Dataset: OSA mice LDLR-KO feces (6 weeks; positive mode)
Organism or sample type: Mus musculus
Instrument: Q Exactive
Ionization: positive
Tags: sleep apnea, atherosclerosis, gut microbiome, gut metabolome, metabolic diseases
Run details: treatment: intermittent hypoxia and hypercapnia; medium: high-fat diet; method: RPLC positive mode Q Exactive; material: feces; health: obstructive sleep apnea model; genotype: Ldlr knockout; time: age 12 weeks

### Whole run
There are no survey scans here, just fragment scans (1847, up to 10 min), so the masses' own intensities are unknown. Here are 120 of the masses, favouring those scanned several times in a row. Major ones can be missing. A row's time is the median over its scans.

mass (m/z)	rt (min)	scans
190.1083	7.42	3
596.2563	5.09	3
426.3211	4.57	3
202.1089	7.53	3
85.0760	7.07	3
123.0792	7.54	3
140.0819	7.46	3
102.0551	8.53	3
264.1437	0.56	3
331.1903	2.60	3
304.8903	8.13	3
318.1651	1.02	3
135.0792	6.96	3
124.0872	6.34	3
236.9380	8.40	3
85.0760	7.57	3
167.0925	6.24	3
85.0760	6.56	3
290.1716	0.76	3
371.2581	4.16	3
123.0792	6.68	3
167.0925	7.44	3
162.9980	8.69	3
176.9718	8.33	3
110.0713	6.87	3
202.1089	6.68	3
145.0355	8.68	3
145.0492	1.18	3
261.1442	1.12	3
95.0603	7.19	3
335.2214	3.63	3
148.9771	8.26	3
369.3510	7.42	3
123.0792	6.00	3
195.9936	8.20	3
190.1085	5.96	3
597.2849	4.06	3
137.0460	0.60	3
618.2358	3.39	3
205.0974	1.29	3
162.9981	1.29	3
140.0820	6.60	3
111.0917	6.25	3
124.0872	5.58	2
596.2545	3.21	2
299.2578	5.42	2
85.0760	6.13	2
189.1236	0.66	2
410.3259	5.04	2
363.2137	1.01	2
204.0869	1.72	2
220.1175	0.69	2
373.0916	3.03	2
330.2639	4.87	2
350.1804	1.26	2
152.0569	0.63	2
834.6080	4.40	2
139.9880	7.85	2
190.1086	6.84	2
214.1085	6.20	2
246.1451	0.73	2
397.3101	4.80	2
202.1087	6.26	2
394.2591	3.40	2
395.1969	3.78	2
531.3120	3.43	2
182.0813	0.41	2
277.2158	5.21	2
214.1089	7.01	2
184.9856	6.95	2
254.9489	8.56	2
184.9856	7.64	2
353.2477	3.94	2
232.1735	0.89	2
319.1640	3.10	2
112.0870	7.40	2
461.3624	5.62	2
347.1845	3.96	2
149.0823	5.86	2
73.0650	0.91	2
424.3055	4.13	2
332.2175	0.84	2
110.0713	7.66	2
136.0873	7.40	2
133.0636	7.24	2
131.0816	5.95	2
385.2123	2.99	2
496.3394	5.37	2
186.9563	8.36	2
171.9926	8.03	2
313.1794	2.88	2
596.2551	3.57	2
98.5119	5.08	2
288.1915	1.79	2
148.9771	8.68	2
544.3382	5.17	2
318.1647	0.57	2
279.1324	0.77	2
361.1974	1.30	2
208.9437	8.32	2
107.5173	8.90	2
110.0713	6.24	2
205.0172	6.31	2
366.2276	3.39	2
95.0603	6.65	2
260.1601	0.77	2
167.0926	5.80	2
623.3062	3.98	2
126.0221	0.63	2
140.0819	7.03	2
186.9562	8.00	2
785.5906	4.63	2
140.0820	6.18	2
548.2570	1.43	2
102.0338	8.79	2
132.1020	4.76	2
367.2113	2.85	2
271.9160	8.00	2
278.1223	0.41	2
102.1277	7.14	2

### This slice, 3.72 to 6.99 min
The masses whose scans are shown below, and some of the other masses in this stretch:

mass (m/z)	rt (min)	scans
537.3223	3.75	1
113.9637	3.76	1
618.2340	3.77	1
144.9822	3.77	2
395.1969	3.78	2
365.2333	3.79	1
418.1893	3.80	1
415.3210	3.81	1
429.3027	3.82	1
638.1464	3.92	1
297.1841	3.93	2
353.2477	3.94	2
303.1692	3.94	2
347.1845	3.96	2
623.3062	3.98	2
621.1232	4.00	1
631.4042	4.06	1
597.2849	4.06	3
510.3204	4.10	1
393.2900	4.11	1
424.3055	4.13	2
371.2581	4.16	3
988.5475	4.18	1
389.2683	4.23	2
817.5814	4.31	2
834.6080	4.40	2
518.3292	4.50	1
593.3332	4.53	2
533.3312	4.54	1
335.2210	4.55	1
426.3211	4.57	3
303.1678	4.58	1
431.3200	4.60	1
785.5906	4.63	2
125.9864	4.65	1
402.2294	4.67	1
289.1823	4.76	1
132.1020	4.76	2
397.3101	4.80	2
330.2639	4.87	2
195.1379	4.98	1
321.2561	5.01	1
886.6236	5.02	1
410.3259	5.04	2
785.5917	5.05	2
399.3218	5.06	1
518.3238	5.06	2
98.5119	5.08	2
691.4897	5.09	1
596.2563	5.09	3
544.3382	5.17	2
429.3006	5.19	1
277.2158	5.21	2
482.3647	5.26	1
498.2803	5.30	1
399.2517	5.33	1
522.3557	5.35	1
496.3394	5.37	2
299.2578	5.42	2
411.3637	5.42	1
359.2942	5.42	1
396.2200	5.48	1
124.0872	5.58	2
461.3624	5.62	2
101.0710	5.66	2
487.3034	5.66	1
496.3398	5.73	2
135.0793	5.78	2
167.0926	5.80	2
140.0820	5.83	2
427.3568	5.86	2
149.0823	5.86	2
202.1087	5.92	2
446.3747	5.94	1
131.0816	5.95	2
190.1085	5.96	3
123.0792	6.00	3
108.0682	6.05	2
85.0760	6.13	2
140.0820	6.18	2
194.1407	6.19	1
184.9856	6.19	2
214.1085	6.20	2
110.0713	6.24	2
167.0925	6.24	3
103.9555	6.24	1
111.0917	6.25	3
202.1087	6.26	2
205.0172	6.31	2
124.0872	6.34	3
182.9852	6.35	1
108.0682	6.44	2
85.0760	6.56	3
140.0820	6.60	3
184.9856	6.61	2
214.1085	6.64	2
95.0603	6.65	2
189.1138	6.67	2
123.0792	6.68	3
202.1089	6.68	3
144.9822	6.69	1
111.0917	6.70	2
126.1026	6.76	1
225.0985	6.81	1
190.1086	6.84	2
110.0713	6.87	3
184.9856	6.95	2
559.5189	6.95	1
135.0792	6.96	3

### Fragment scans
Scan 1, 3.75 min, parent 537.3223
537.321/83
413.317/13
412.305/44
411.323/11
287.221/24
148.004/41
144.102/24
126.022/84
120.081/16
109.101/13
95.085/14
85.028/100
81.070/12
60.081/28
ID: Ion C25H49N2O8S+, likely [M+H]+ of C25H48N2O8S; structure open.
Chance of each structure for C25H48N2O8S [M+H]+:
  C[N+](C)(C)CC(CC(=O)[O-])OC(=O)CCCCCCCCCCCCCCC(=O)NCCS(=O)(=O)O (in silico) (0.22)
  not listed (0.78)
Peak assignments:
  60.081 C3H10N+
  81.070 C6H9+
  85.028 C4H5O2+
  95.085 C7H11+
  109.101 C8H13+
  120.081 C8H10N+
  126.022 C2H8NO3S+
  144.102 C7H14NO2+
  287.221 C16H31O4+
  411.323 C23H43N2O4+
  412.305 C23H42NO5+
  413.317 C23H45N2O2S+
  537.321 C25H49N2O8S+ precursor

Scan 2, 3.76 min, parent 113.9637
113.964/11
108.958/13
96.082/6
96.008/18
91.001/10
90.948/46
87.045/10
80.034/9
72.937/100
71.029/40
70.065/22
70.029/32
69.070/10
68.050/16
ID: Reads as iron adduct ion (FeC2H4NO+).

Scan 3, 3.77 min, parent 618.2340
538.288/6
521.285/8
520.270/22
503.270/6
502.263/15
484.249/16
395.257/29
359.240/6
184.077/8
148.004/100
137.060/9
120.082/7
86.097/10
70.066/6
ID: Tentatively 3-Sulfocholyltaurine, CC(CCC(=O)NCCS(=O)(=O)O)C1CCC2C3C(O)CC4CC(OS(=O)(=O)O)CCC4(C)C3CC(O)C12C or a related isomer (C26H45NO10S2, [M+Na]+). Likely class: Steroids and steroid derivatives.
Chance of each structure for C26H45NO10S2 [M+Na]+:
  3-Sulfocholyltaurine, CC(CCC(=O)NCCS(=O)(=O)O)C1CCC2C3C(O)CC4CC(OS(=O)(=O)O)CCC4(C)C3CC(O)C12C (0.13)
  CC(CCC(=O)NCCS(=O)(=O)O)C1CCC2C3C(OS(=O)(=O)O)CC4CC(O)CCC4(C)C3CC(O)C12C (0.09)
  CC(CCC(=O)NCCS(=O)(=O)O)C1CCC2C3C(OS(=O)(=O)O)C(O)C4CC(O)CCC4(C)C3CCC12C (0.07)
  not listed (0.71)
Peak assignments:
  70.066 C4H8N+
  86.097 C5H12N+
  137.060 C8H9O2+
  520.270 C26H43NNaO6S+ (H2O4S lost)

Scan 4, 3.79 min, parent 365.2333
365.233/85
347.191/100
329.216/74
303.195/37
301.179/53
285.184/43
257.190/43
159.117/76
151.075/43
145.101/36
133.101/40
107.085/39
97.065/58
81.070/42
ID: Best ion formula, uncertain: C21H33O5+. This scan alone may not settle the call.
Chance of each structure for C21H32O5 [M+H]+:
  Tetrahydrocortisone, CC12CCC(O)CC1CCC1C2C(=O)CC2(C)C1CCC2(O)C(=O)CO (0.23)
  3a,11b,21-Trihydroxy-20-oxo-5b-pregnan-18-al, CC12CCC(O)CC1CCC1C2C(O)CC2(C=O)C(C(=O)CO)CCC12 (0.14)
  Tetrahydroaldosterone, CC12CCC(O)CC1CCC1C2C2CC3(C(O)O2)C(C(=O)CO)CCC13 (0.14)
  CC12CC(=O)C3C(CCC4CC(O)CCC43C)C1CCC2C(O)C(=O)O (0.03)
  CC(=O)C1(O)C(O)CC2C3CCC4CC(O)CCC4(C)C3C(=O)CC21C (0.03)
  not listed (0.43)
Peak assignments:
  81.070 C6H9+
  97.065 C6H9O+
  107.085 C8H11+
  133.101 C10H13+
  145.101 C11H13+
  151.075 C9H11O2+
  159.117 C12H15+
  257.190 C18H25O+
  285.184 C19H25O2+
  301.179 C19H25O3+
  303.195 C19H27O3+ (C2H6O2 lost)
  365.233 C21H33O5+ precursor

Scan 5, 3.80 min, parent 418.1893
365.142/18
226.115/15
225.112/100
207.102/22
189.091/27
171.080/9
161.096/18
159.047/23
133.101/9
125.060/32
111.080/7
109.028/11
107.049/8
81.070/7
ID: Small ions: 133.101 C10H13+, 81.070 C6H9+. Candidate ion formulas, none certain: C19H32NO7S+ 0.25.

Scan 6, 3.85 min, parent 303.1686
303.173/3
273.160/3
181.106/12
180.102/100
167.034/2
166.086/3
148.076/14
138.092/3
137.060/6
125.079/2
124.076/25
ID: Ion C17H23N2O3+, likely [M+H]+ of C17H22N2O3; structure open. This scan alone may not settle the call.
Chance of each structure for C17H22N2O3 [M+H]+:
  CCC1=C(C)C(=O)NC1=Cc1[nH]c(C)c(CCC(=O)O)c1C (0.13)
  not listed (0.87)
Peak assignments:
  124.076 C7H10NO+
  137.060 C8H9O2+
  148.076 C9H10NO+
  180.102 C10H14NO2+
  303.173 C17H23N2O3+ precursor

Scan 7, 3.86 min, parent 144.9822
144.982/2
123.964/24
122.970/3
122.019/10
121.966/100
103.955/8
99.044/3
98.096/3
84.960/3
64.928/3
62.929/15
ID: Likely inorganic or metal-containing ion.

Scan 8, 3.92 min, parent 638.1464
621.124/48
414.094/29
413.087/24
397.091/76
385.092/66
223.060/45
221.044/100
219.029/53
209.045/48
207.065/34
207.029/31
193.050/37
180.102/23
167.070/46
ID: Neutral losses: NH3 to 621.124.

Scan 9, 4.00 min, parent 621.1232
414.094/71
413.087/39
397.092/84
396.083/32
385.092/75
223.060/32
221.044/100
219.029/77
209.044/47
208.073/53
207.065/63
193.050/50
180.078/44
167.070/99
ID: Best ion formula, uncertain: C31H25O14+.
Peak assignments:
  167.070 C9H11O3+
  193.050 C10H9O4+
  207.065 C11H11O4+
  209.044 C10H9O5+
  219.029 C11H7O5+
  221.044 C11H9O5+
  223.060 C11H11O5+
  385.092 C20H17O8+
  397.092 C21H17O8+
  413.087 C21H17O9+

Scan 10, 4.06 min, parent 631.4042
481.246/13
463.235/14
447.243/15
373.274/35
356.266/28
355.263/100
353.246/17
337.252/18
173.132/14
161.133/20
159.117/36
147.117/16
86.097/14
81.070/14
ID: Small ions: 161.133 C12H17+, 159.117 C12H15+, 147.117 C11H15+, 86.097 C5H12N+, 81.070 C6H9+.

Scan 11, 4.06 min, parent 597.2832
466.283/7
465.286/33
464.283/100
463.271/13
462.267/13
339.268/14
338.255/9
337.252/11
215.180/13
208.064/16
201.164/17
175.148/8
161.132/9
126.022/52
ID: [M+NH4]+ of C26H45NO9S2; probably Taurochenodeoxycholic acid 3-sulfate, CC(CCC(=O)NCCS(=O)(=O)O)C1CCC2C3C(O)CC4CC(OS(=O)(=O)O)CCC4(C)C3CCC12C or a near isomer. Likely class: Steroids and steroid derivatives.
Chance of each structure for C26H45NO9S2 [M+NH4]+:
  Taurochenodeoxycholic acid 3-sulfate, CC(CCC(=O)NCCS(=O)(=O)O)C1CCC2C3C(O)CC4CC(OS(=O)(=O)O)CCC4(C)C3CCC12C (0.37)
  Taurochenodeoxycholic acid 7-sulfate, CC(CCC(=O)NCCS(=O)(=O)O)C1CCC2C3C(OS(=O)(=O)O)CC4CC(O)CCC4(C)C3CCC12C (0.12)
  taurodeoxycholic acid 3-sulfate, CC(CCC(=O)NCCS(=O)(=O)O)C1CCC2C3CCC4CC(OS(=O)(=O)O)CCC4(C)C3CC(O)C12C (0.09)
  not listed (0.42)
Peak assignments:
  126.022 C2H8NO3S+
  161.132 C12H17+
  175.148 C13H19+
  201.164 C15H21+
  208.064 C7H14NO4S+
  215.180 C16H23+
  338.255 C16H36NO6+
  339.268 C24H35O+
  462.267 C22H40NO9+
  463.271 C23H43O7S+

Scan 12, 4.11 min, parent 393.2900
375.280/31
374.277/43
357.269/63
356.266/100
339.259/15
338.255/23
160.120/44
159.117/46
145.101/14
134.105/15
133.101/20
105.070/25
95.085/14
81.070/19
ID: Neutral losses: H2O to 375.280, 2 H2O to 357.269, 3 H2O to 339.259. Small ions: 159.117 C12H15+, 145.101 C11H13+, 133.101 C10H13+, 105.070 C8H9+, 95.085 C7H11+, 81.070 C6H9+.

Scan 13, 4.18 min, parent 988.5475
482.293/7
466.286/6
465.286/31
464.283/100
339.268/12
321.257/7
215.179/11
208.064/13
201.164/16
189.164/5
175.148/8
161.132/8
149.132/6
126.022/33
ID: Small ions: 161.132 C12H17+, 149.132 C11H17+.

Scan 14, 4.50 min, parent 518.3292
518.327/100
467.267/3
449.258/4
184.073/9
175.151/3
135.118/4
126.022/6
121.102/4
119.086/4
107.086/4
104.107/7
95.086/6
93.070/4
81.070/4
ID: Small ions: 121.102 C9H13+, 119.086 C9H11+, 107.086 C8H11+, 104.107 C5H14NO+, 95.086 C7H11+, 93.070 C7H9+, 81.070 C6H9+. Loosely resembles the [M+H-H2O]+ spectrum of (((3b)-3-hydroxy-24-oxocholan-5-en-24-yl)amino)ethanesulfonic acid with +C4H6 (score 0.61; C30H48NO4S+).

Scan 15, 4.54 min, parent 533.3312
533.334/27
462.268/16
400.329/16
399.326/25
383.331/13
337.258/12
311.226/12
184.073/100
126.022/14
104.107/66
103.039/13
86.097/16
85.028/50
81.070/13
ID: Small ions: 104.107 C5H14NO+, 103.039 C4H7O3+, 86.097 C5H12N+, 85.028 C4H5O2+, 81.070 C6H9+.

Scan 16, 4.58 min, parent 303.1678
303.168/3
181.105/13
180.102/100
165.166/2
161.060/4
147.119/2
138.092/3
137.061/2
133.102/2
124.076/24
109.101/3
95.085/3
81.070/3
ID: Best ion formula, uncertain: C17H23N2O3+.
Peak assignments:
  124.076 C7H10NO+
  180.102 C10H14NO2+
  303.168 C17H23N2O3+ precursor

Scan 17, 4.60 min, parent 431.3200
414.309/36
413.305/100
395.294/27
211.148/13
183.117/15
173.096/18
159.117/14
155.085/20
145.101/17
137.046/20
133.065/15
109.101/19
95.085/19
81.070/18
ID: Small ions: 159.117 C12H15+, 155.085 C12H11+, 145.101 C11H13+, 109.101 C8H13+, 95.085 C7H11+, 81.070 C6H9+.

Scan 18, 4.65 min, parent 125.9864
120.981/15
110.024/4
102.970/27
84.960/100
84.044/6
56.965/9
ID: Reads as calcium adduct ion (CaC3H4NO2+).

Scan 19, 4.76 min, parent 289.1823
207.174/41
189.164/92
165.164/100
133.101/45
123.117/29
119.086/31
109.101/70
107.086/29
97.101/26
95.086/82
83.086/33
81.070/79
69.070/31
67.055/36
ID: Candidate ion formulas, none certain: C15H29O3S+ 0.58. Under C15H29O3S+: assigned ions: 207.174 C14H23O+, 189.164 C14H21+, 165.164 C12H21+, 133.101 C10H13+, 123.117 C9H15+, 119.086 C9H11+, 109.101 C8H13+, 107.086 C8H11+, 97.101 C7H13+, 95.086 C7H11+, 83.086 C6H11+, 81.070 C6H9+, 69.070 C5H9+, 67.055 C5H7+.

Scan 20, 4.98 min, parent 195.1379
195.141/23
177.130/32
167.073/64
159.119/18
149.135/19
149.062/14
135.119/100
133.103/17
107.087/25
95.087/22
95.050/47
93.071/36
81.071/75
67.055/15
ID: Composition C12H19O2+; not identified further. This scan alone may not settle the call.

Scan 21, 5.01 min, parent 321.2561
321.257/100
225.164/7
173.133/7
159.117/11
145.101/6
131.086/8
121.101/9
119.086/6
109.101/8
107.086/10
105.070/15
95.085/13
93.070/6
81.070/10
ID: Best ion formula, uncertain: C24H33+. This spectrum alone may not be enough to confirm it.
Chance of each structure for C24H36O2 [M+H-2H2O]+:
  CC12CCC(O)CC1=CC(O)C1C2CCC2(C)C(C3=CCCC3)CCC12 (0.20)
  CC#CC(C)(O)C1CCC2C3CC=C4CC(O)CCC4(C)C3CCC21C (0.04)
  CC12CCC(C3=CCCC3)CC1=CC(O)C1C2CCC2(C)C(O)CCC12 (0.04)
  not listed (0.72)
Peak assignments:
  81.070 C6H9+
  93.070 C7H9+
  95.085 C7H11+
  105.070 C8H9+
  107.086 C8H11+
  109.101 C8H13+
  119.086 C9H11+
  121.101 C9H13+
  131.086 C10H11+
  145.101 C11H13+
  159.117 C12H15+
  173.133 C13H17+
  225.164 C17H21+ (C7H12 lost)
  321.257 C24H33+ precursor

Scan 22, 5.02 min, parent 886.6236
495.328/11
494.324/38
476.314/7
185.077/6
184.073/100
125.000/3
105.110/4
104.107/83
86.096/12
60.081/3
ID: A weak lead: PC 44:8, C52H88NO8P, [M+H]+.
Peak assignments:
  86.096 C5H12N+
  104.107 C5H14NO+
  184.073 C5H15NO4P+

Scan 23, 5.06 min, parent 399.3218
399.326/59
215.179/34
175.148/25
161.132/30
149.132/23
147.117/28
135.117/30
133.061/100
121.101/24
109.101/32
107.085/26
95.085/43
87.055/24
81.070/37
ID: Best ion formula, uncertain: C27H43O2+. This scan alone may not settle the call.
Chance of each structure:
  3beta,7beta-Dihydroxy-5beta-cholestan-26-oic acid, CC(CCCC(C)C1CCC2C3C(O)CC4CC(O)CCC4(C)C3CCC12C)C(=O)O as [M+H-2H2O]+ (0.15)
  3-hydroxy-5-cholestenoic acid, CC(CCCC(C)C1CCC2C3CC=C4CC(O)CCC4(C)C3CCC12C)C(=O)O as [M+H-H2O]+ (0.15)
  not listed (0.70)
Peak assignments:
  81.070 C6H9+
  95.085 C7H11+
  107.085 C8H11+
  109.101 C8H13+
  121.101 C9H13+
  135.117 C10H15+
  147.117 C11H15+
  149.132 C11H17+
  161.132 C12H17+
  175.148 C13H19+
  215.179 C16H23+
  399.326 C27H43O2+ precursor

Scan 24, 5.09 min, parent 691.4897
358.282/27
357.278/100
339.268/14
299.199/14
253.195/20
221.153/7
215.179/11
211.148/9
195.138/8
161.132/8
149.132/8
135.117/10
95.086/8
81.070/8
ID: Small ions: 161.132 C12H17+, 149.132 C11H17+, 135.117 C10H15+, 95.086 C7H11+, 81.070 C6H9+.

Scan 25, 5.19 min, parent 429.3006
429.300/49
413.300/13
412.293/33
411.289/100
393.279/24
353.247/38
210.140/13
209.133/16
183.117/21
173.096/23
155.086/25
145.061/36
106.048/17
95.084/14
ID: Best ion formula, uncertain: C25H42NaO4+. Another ion of the same compound would help confirm this.
Peak assignments:
  155.086 C12H11+
  173.096 C12H13O+
  183.117 C14H15+
  209.133 C16H17+
  411.289 C25H40NaO3+ (H2O lost)
  429.300 C25H42NaO4+ precursor

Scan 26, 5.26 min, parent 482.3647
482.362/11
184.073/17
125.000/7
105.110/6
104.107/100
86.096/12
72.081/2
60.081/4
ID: Probably LPC O-16:0, C24H52NO6P, as [M+H]+.
Peak assignments:
  86.096 C5H12N+
  104.107 C5H14NO+
  125.000 C2H6O4P+
  184.073 C5H15NO4P+
  482.362 C24H53NO6P+ precursor

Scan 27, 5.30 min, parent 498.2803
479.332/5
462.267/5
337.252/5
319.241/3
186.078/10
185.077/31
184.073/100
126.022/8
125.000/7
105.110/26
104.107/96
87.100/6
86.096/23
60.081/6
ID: Small ions: 104.107 C5H14NO+, 86.096 C5H12N+, 60.081 C3H10N+.

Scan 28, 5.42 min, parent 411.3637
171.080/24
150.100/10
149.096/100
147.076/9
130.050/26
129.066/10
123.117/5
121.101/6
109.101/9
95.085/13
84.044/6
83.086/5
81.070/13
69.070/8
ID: Best ion formula, uncertain: C29H47O+.
Chance of each structure:
  CC(C)=CCCC(C)CCCC(C)=CCCC1(C)CCc2cc(C)c(C)c(C)c2O1 as [M+H]+ (0.07)
  CC(C)=CCCC(C)=CCCC(C)CCCC1(C)CCc2c(C)cc(C)c(C)c2O1 as [M+H]+ (in silico) (0.04)
  CC(C)=CCCC(C)CCCC(C)CCCC1(C)CCc2c(C)c(O)c(C)c(C)c2O1 as [M+H-H2O]+ (0.03)
  not listed (0.86)
Peak assignments:
  69.070 C5H9+
  81.070 C6H9+
  83.086 C6H11+
  95.085 C7H11+
  109.101 C8H13+
  121.101 C9H13+
  123.117 C9H15+
  149.096 C10H13O+
  171.080 C12H11O+

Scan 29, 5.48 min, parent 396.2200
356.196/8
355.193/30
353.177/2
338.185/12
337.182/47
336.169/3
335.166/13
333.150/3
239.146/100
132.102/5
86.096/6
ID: Candidate ion formulas, none certain: C21H34NO4S+ 0.78. The first would be C21H33NO4S as [M+H]+. Under C21H34NO4S+: assigned product ions: 355.193 C19H31O4S+, 337.182 C19H29O3S+, 335.166 C19H27O3S+, 239.146 C14H23OS+, 132.102 C6H14NO2+, 86.096 C5H12N+.

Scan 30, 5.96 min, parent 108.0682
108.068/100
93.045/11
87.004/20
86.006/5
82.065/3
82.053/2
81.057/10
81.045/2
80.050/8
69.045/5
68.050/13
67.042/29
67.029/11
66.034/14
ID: Neutral losses: HCN to 81.057. Small ions: 81.045 C4H5N2+, 80.050 C5H6N+, 69.045 C3H5N2+, 68.050 C4H6N+, 67.029 C3H3N2+, 66.034 C4H4N+.

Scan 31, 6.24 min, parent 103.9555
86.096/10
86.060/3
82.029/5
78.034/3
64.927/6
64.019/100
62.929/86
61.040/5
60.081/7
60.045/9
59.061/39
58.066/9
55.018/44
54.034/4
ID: No annotation.

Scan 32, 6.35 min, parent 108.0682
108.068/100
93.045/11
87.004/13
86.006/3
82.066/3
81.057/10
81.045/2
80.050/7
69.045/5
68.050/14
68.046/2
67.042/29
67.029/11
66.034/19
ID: Neutral losses: HCN to 81.057. Small ions: 81.045 C4H5N2+, 80.050 C5H6N+, 69.045 C3H5N2+, 68.050 C4H6N+, 67.029 C3H3N2+, 66.034 C4H4N+.

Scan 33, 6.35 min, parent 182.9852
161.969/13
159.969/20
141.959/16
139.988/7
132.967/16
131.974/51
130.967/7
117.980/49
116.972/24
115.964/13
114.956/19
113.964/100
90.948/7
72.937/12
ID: Likely inorganic or metal-containing ion.

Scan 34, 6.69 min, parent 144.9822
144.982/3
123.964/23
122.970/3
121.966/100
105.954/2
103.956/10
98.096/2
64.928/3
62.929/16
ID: Likely inorganic or metal-containing ion.

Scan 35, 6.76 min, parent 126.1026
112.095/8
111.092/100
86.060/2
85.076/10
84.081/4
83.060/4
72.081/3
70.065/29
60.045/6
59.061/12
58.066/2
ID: Composition C6H12N3+; not identified further.

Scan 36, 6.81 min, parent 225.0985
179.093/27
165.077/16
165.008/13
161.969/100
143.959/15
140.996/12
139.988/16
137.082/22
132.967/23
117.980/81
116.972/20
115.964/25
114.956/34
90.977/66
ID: Best ion formula, uncertain: C9H13N4O3+. This spectrum alone may not be enough to confirm it. Much of the strong signal is not assigned to this ion.

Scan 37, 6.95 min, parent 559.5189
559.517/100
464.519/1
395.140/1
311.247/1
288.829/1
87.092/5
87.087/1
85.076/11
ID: Best ion formula, uncertain: C34H68N2NaO2+. Another ion of the same compound would help confirm this.
Peak assignments:
  85.076 C4H9N2+
  87.092 C4H11N2+
  464.519 C32H66N+ (C2H2NNaO2 lost)
  559.517 C34H68N2NaO2+ precursor

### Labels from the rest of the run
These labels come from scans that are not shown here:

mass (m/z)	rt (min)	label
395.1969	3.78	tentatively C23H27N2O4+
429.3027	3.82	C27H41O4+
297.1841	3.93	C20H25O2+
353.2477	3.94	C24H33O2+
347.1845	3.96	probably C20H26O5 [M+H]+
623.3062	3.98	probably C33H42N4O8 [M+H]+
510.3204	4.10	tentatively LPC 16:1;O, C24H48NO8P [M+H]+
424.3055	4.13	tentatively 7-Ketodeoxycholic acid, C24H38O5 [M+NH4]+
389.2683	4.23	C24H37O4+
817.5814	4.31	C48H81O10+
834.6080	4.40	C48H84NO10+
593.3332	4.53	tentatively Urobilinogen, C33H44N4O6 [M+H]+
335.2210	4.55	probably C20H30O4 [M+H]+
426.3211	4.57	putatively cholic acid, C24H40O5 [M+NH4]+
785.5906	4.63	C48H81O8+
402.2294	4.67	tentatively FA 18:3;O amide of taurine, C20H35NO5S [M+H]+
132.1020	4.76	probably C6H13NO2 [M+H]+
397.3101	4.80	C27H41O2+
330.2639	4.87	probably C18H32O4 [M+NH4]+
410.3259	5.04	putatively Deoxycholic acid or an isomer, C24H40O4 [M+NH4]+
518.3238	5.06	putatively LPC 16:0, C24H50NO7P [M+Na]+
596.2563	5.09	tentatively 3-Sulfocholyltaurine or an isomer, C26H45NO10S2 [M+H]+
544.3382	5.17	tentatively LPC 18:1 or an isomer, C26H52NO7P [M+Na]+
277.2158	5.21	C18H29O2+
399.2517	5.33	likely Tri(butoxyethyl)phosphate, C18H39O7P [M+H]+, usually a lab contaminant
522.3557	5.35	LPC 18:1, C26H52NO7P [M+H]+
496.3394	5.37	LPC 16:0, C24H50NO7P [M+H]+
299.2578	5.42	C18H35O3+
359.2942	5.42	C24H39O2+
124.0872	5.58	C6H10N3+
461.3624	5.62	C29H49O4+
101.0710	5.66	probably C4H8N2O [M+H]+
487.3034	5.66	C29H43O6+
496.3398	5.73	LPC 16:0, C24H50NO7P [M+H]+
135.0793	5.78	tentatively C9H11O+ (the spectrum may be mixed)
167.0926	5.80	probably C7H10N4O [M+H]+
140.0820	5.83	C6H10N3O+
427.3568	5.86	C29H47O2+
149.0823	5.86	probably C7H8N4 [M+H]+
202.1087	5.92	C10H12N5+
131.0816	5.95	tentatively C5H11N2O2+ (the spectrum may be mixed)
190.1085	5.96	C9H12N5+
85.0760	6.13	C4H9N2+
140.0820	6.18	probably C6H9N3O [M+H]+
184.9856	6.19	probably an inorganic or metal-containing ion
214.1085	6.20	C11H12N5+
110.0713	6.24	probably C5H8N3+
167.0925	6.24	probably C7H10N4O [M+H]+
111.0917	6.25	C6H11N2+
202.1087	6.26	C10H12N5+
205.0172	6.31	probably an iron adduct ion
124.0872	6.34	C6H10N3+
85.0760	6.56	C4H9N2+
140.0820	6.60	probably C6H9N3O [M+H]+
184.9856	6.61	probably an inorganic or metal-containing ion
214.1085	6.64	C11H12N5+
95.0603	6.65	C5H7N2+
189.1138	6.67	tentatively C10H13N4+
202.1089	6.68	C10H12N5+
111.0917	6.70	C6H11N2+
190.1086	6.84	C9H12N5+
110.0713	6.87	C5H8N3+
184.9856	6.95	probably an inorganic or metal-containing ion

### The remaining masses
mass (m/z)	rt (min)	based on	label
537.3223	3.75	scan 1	probably C25H48N2O8S [M+H]+
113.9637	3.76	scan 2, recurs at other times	probably an iron adduct ion (perhaps background, or a peak's tail)
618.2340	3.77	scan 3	tentatively 3-Sulfocholyltaurine or an isomer, C26H45NO10S2 [M+Na]+
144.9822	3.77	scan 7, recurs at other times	probably an inorganic or metal-containing ion (perhaps background, or a peak's tail)
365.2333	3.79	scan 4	tentatively C21H33O5+
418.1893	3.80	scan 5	no label
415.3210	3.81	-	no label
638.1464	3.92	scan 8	no label
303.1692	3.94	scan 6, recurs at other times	probably C17H22N2O3 [M+H]+ (perhaps background, or a peak's tail)
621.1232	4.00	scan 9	tentatively C31H25O14+
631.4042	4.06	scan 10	no label
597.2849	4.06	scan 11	likely Taurochenodeoxycholic acid 3-sulfate or an isomer, C26H45NO9S2 [M+NH4]+
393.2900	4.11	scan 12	no label
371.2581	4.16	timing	probably [M+H-2H2O]+ of the molecule that gives 424.3055 (tentatively 7-Ketodeoxycholic acid)
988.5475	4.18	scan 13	no label
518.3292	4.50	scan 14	no label
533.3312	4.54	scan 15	no label
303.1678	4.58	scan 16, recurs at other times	tentatively C17H23N2O3+ (perhaps background, or a peak's tail)
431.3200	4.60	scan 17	no label
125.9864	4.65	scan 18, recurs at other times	probably a calcium adduct ion (perhaps background, or a peak's tail)
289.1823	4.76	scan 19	no label
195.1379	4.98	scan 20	probably C12H19O2+
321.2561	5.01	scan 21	tentatively C24H33+
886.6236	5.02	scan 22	tentatively PC 44:8, C52H88NO8P [M+H]+
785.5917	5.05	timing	probably [2M+H]+ of the molecule that gives 410.3259 (putatively Deoxycholic acid or an isomer)
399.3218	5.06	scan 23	tentatively C27H43O2+
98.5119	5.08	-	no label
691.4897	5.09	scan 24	no label
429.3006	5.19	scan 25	tentatively C25H42NaO4+
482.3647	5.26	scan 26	likely LPC O-16:0, C24H52NO6P [M+H]+
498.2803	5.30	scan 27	no label
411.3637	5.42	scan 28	tentatively C29H47O+
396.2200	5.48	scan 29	no label
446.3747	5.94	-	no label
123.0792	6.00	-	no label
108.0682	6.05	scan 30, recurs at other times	no label (perhaps background, or a peak's tail)
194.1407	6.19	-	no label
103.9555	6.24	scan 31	no label
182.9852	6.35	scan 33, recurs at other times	probably an inorganic or metal-containing ion (perhaps background, or a peak's tail)
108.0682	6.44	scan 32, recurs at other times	no label (perhaps background, or a peak's tail)
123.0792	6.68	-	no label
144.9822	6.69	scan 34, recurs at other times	probably an inorganic or metal-containing ion (perhaps background, or a peak's tail)
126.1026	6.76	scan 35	probably C6H12N3+
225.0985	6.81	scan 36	tentatively C9H13N4O3+ (the spectrum may be mixed)
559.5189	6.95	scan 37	tentatively C34H68N2NaO2+
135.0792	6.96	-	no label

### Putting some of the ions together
- At 4.13 min, 2 masses probably come from one molecule, tentatively 7-Ketodeoxycholic acid (C24H38O5): 424.3055 [M+NH4]+ and 371.2581 [M+H-2H2O]+.
- At 5.04 min, 2 masses probably come from one molecule, putatively Deoxycholic acid or an isomer (C24H40O4): 410.3259 [M+NH4]+ and 785.5917 [2M+H]+.